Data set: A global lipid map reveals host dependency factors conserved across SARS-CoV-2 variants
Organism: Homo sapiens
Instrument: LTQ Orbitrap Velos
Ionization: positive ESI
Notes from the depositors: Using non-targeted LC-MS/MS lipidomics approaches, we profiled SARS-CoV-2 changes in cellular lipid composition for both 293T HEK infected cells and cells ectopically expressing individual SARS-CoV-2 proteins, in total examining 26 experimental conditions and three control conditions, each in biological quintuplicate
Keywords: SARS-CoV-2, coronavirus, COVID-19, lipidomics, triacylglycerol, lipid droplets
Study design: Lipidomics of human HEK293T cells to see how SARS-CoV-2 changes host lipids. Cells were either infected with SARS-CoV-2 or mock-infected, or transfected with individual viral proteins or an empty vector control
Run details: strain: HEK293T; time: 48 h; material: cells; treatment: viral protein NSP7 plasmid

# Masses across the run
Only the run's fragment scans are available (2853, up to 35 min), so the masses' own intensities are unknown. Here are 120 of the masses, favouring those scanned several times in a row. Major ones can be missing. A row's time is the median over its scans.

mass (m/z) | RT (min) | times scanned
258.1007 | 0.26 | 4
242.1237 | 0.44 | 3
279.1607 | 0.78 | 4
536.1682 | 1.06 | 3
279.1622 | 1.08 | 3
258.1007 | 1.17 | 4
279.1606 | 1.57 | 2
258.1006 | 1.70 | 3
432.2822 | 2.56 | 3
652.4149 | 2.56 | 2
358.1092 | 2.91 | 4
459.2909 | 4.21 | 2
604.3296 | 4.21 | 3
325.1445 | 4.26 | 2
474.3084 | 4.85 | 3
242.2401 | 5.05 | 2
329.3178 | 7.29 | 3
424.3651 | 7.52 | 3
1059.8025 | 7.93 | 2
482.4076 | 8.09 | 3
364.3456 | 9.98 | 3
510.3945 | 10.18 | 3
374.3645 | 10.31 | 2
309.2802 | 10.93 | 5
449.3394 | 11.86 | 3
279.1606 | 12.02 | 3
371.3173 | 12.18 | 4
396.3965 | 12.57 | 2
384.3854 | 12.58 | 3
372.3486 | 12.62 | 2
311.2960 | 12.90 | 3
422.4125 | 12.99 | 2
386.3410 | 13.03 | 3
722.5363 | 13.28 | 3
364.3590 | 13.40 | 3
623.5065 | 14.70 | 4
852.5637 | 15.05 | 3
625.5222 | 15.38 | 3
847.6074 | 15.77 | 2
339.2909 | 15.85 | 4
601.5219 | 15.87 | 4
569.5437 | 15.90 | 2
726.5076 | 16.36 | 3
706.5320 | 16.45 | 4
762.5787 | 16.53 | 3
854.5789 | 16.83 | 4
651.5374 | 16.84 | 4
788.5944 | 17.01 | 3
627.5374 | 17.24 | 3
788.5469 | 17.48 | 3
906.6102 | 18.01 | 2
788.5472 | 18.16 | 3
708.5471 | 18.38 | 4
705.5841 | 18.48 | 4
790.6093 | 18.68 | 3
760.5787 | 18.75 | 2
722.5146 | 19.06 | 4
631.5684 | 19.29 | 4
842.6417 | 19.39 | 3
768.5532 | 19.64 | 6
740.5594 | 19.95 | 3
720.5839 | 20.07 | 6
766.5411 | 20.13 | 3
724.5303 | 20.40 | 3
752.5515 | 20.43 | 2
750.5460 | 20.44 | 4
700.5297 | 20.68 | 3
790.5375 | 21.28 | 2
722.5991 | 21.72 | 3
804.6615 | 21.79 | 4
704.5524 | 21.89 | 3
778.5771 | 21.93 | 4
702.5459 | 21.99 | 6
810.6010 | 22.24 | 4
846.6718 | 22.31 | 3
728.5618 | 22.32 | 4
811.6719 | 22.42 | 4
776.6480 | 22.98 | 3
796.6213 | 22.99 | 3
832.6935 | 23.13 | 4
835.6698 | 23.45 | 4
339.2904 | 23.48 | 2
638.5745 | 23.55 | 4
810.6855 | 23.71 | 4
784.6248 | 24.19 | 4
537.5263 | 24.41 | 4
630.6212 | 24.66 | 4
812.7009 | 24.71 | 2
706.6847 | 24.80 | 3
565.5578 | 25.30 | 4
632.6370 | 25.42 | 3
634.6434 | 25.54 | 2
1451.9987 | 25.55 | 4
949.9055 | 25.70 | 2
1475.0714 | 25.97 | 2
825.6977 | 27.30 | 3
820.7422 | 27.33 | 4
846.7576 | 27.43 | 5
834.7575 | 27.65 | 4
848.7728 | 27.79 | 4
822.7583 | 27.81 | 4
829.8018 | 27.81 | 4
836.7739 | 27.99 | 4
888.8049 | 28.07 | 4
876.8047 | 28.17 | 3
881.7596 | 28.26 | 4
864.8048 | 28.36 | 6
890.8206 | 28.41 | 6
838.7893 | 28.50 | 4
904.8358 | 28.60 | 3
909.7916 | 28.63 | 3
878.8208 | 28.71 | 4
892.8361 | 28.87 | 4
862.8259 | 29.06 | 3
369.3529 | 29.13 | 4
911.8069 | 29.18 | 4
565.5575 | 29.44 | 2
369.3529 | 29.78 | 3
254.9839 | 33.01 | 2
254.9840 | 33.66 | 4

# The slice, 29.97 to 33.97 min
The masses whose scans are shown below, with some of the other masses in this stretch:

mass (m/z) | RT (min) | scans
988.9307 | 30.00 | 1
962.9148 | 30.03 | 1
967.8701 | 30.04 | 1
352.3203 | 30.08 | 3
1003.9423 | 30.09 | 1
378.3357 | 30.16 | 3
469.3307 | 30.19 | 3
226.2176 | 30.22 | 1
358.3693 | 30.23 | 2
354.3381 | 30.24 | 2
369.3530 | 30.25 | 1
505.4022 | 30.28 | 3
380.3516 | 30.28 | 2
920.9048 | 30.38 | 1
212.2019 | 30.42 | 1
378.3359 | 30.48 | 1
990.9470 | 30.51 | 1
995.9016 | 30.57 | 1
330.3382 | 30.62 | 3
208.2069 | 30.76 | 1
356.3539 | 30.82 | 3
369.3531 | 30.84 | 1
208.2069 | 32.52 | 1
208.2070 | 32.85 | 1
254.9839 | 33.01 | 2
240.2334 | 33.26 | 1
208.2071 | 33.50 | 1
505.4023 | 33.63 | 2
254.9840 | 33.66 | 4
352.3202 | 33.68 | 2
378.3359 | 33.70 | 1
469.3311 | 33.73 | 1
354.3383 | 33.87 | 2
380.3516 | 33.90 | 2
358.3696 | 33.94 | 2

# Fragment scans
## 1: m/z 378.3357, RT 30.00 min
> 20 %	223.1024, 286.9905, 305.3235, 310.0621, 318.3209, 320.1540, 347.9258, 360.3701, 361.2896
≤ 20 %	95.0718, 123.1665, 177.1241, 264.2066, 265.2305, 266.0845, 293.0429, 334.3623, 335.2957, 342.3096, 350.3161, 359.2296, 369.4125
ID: Ion formula probably C22H45NNaO2+. Another ion of the same compound would help confirm this. Much of the strong signal is not assigned to this ion.

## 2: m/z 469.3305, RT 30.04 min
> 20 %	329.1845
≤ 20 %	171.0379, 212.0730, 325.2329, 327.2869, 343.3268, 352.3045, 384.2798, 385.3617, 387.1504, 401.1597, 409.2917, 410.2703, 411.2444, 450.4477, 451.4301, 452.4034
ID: Ion formula probably C28H46NaO4+. A better scan would help confirm this. Much of the strong signal is not assigned to this ion.

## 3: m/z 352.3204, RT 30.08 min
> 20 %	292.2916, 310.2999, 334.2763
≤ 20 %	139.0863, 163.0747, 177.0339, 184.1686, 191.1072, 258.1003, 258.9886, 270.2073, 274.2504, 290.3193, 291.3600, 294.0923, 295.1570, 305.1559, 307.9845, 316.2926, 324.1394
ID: Ion formula probably C20H43NNaO2+. Another ion of the same compound would help confirm this. Much of the strong signal is not assigned to this ion.

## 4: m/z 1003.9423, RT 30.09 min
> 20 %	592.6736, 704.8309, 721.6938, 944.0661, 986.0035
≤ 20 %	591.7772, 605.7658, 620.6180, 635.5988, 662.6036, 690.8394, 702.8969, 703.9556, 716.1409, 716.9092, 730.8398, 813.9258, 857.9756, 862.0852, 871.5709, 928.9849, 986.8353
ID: Ion formula probably C63H123N2O6+. Another ion of the same compound would help confirm this.

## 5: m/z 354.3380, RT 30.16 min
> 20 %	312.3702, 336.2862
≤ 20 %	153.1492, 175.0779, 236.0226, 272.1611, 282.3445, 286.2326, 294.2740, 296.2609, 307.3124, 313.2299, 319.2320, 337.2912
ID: Ion formula probably C22H44NO2+. Much of the strong signal is not assigned to this ion.

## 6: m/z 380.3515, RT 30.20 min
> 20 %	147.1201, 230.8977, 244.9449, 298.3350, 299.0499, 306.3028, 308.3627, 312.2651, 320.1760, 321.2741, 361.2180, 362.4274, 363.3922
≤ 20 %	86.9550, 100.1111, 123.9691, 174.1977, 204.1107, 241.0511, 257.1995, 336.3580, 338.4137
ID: Ion formula C22H47NNaO2+; adduct and structure open. Another ion of the same compound would help confirm this. Much of the strong signal is not assigned to this ion.

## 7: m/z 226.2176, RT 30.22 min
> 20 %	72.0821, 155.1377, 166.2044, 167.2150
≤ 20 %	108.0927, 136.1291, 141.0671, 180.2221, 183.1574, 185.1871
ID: Ion formula probably C14H28NO+. A better scan would help confirm this. Much of the strong signal is not assigned to this ion.

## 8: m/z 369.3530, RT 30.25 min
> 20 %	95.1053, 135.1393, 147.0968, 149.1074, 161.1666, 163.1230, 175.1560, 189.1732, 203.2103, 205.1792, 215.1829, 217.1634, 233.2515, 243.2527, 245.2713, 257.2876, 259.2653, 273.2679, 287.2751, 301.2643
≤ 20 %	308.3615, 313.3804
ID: Ion formula C27H45+; adduct and structure open. A better scan would help confirm this. Much of the strong signal is not assigned to this ion.

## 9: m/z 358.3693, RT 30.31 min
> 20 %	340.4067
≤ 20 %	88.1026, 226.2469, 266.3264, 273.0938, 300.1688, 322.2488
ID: Ion formula probably C22H48NO2+.

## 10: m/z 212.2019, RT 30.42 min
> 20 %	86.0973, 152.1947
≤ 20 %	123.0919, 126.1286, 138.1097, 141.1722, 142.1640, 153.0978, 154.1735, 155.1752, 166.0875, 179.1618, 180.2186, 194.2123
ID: Ion formula probably C13H26NO+.
Peak formulas, by exact mass: m/z 126.1286 C8H16N+ (C5H10O lost) | m/z 86.0973 C5H12N+

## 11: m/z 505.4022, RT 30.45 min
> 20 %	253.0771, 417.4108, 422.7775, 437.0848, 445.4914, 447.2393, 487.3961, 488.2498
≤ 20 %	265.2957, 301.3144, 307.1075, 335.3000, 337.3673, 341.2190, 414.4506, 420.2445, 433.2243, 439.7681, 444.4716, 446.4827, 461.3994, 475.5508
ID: Ion formula probably C30H53N2O4+. A better scan would help confirm this. Much of the strong signal is not assigned to this ion.

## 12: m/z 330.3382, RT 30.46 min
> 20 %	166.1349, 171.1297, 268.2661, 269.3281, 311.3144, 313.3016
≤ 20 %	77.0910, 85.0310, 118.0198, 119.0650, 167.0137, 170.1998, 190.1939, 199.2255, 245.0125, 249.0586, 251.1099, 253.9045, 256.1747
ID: Ion formula C20H44NO2+; adduct and structure open.

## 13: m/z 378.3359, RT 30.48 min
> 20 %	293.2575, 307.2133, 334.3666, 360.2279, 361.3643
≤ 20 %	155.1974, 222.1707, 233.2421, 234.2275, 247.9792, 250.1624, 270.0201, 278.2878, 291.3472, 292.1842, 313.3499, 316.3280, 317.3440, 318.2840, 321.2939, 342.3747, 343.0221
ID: Ion formula probably C22H45NNaO2+. Another ion of the same compound would help confirm this. Much of the strong signal is not assigned to this ion.

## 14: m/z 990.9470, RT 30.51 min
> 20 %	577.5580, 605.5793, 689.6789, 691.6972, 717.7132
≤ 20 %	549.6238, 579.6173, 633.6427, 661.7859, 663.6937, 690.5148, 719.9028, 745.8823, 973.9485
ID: Ion formula probably C63H124NO6+.

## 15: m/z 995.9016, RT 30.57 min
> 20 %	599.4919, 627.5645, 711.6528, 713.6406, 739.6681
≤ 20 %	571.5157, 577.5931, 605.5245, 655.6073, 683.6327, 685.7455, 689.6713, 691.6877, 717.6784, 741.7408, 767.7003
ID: Ion formula probably C65H119O6+. A better scan would help confirm this.

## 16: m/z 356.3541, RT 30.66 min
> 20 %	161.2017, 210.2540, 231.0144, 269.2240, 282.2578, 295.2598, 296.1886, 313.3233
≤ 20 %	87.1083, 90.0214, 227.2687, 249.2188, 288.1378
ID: Ion formula probably C22H46NO2+. Much of the strong signal is not assigned to this ion.

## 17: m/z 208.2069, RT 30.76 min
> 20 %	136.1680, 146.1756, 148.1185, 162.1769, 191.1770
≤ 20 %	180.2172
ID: Ion formula probably C14H26N+. Much of the strong signal is not assigned to this ion.

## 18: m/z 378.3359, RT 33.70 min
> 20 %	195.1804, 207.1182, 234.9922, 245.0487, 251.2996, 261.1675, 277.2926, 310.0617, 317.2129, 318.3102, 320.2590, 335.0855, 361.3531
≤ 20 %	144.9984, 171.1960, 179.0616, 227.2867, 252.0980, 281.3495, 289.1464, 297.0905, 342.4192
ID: Ion formula probably C22H45NNaO2+. Another ion of the same compound would help confirm this. Much of the strong signal is not assigned to this ion.

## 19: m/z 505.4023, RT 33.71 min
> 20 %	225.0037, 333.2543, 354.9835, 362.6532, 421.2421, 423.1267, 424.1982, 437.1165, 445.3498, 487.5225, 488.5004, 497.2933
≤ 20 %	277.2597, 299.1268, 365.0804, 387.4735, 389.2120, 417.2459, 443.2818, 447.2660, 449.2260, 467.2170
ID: Ion formula probably C30H53N2O4+. A better scan would help confirm this. Much of the strong signal is not assigned to this ion.

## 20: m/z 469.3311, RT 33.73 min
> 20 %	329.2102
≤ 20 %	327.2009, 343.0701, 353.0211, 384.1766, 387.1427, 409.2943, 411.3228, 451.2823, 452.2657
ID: Ion formula probably C28H46NaO4+. A better scan would help confirm this.
Peak formulas, by exact mass: m/z 329.2102 C19H30NaO3+

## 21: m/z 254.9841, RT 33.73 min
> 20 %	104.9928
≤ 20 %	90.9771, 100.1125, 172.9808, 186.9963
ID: Reads as salt cluster ion (C5H7O6Na4+).

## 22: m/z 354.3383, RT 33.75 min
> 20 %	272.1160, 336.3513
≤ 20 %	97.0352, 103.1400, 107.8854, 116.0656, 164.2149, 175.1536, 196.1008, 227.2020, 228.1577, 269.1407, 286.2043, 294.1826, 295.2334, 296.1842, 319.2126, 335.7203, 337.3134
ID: Ion formula probably C22H44NO2+. Much of the strong signal is not assigned to this ion.

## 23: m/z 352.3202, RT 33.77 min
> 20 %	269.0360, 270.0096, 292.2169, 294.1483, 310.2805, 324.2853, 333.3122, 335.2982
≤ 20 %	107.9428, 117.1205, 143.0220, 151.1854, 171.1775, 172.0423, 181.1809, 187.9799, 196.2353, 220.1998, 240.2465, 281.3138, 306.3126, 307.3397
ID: Ion formula probably C20H43NNaO2+. Another ion of the same compound would help confirm this. Much of the strong signal is not assigned to this ion.

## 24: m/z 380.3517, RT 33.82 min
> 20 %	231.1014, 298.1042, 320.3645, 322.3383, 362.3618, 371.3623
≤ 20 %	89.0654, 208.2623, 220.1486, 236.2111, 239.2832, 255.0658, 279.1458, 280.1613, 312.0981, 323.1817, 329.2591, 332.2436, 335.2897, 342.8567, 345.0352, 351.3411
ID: Ion formula C22H47NNaO2+; adduct and structure open. Another ion of the same compound would help confirm this. Much of the strong signal is not assigned to this ion.

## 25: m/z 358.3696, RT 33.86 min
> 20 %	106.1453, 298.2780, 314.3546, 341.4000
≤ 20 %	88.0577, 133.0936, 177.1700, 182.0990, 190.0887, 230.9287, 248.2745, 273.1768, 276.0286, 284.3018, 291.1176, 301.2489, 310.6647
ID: Ion formula probably C22H48NO2+.

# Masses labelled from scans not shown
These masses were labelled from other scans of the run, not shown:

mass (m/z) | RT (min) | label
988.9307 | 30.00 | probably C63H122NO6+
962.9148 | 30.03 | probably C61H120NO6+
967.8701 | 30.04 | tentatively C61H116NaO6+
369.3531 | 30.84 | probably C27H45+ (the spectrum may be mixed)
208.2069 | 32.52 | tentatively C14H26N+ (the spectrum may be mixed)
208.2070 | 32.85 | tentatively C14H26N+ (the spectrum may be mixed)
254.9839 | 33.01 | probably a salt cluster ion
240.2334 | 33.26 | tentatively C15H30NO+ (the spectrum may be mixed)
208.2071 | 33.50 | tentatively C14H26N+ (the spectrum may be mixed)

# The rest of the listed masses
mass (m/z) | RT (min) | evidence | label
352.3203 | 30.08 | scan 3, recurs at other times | tentatively C20H43NNaO2+ (the spectrum may be mixed) (perhaps background, or a peak's tail)
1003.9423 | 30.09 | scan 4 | tentatively C63H123N2O6+
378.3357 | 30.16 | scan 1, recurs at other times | tentatively C22H45NNaO2+ (the spectrum may be mixed) (perhaps background, or a peak's tail)
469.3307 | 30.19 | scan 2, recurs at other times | tentatively C28H46NaO4+ (the spectrum may be mixed) (perhaps background, or a peak's tail)
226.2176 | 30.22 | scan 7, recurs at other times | tentatively C14H28NO+ (the spectrum may be mixed) (perhaps background, or a peak's tail)
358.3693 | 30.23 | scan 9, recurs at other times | tentatively C22H48NO2+ (perhaps background, or a peak's tail)
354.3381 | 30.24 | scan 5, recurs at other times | tentatively C22H44NO2+ (the spectrum may be mixed) (perhaps background, or a peak's tail)
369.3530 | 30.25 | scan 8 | probably C27H45+ (the spectrum may be mixed)
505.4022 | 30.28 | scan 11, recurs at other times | tentatively C30H53N2O4+ (the spectrum may be mixed) (perhaps background, or a peak's tail)
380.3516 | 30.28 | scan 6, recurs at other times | probably C22H47NNaO2+ (the spectrum may be mixed) (perhaps background, or a peak's tail)
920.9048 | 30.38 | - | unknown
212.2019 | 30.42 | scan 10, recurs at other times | tentatively C13H26NO+ (perhaps background, or a peak's tail)
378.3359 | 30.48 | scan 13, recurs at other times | tentatively C22H45NNaO2+ (the spectrum may be mixed) (perhaps background, or a peak's tail)
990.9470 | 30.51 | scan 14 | tentatively C63H124NO6+
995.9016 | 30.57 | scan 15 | tentatively C65H119O6+
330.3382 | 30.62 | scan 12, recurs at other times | probably C20H44NO2+ (perhaps background, or a peak's tail)
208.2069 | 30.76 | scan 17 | tentatively C14H26N+ (the spectrum may be mixed)
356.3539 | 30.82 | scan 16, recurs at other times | tentatively C22H46NO2+ (the spectrum may be mixed) (perhaps background, or a peak's tail)
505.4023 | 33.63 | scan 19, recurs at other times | tentatively C30H53N2O4+ (the spectrum may be mixed) (perhaps background, or a peak's tail)
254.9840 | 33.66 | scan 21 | probably a salt cluster ion
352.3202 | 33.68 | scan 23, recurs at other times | tentatively C20H43NNaO2+ (the spectrum may be mixed) (perhaps background, or a peak's tail)
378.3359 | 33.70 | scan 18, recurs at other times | tentatively C22H45NNaO2+ (the spectrum may be mixed) (perhaps background, or a peak's tail)
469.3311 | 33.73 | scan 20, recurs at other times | tentatively C28H46NaO4+ (perhaps background, or a peak's tail)
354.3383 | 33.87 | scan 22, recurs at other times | tentatively C22H44NO2+ (the spectrum may be mixed) (perhaps background, or a peak's tail)
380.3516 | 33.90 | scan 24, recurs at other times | probably C22H47NNaO2+ (the spectrum may be mixed) (perhaps background, or a peak's tail)
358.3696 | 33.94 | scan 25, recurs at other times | tentatively C22H48NO2+ (perhaps background, or a peak's tail)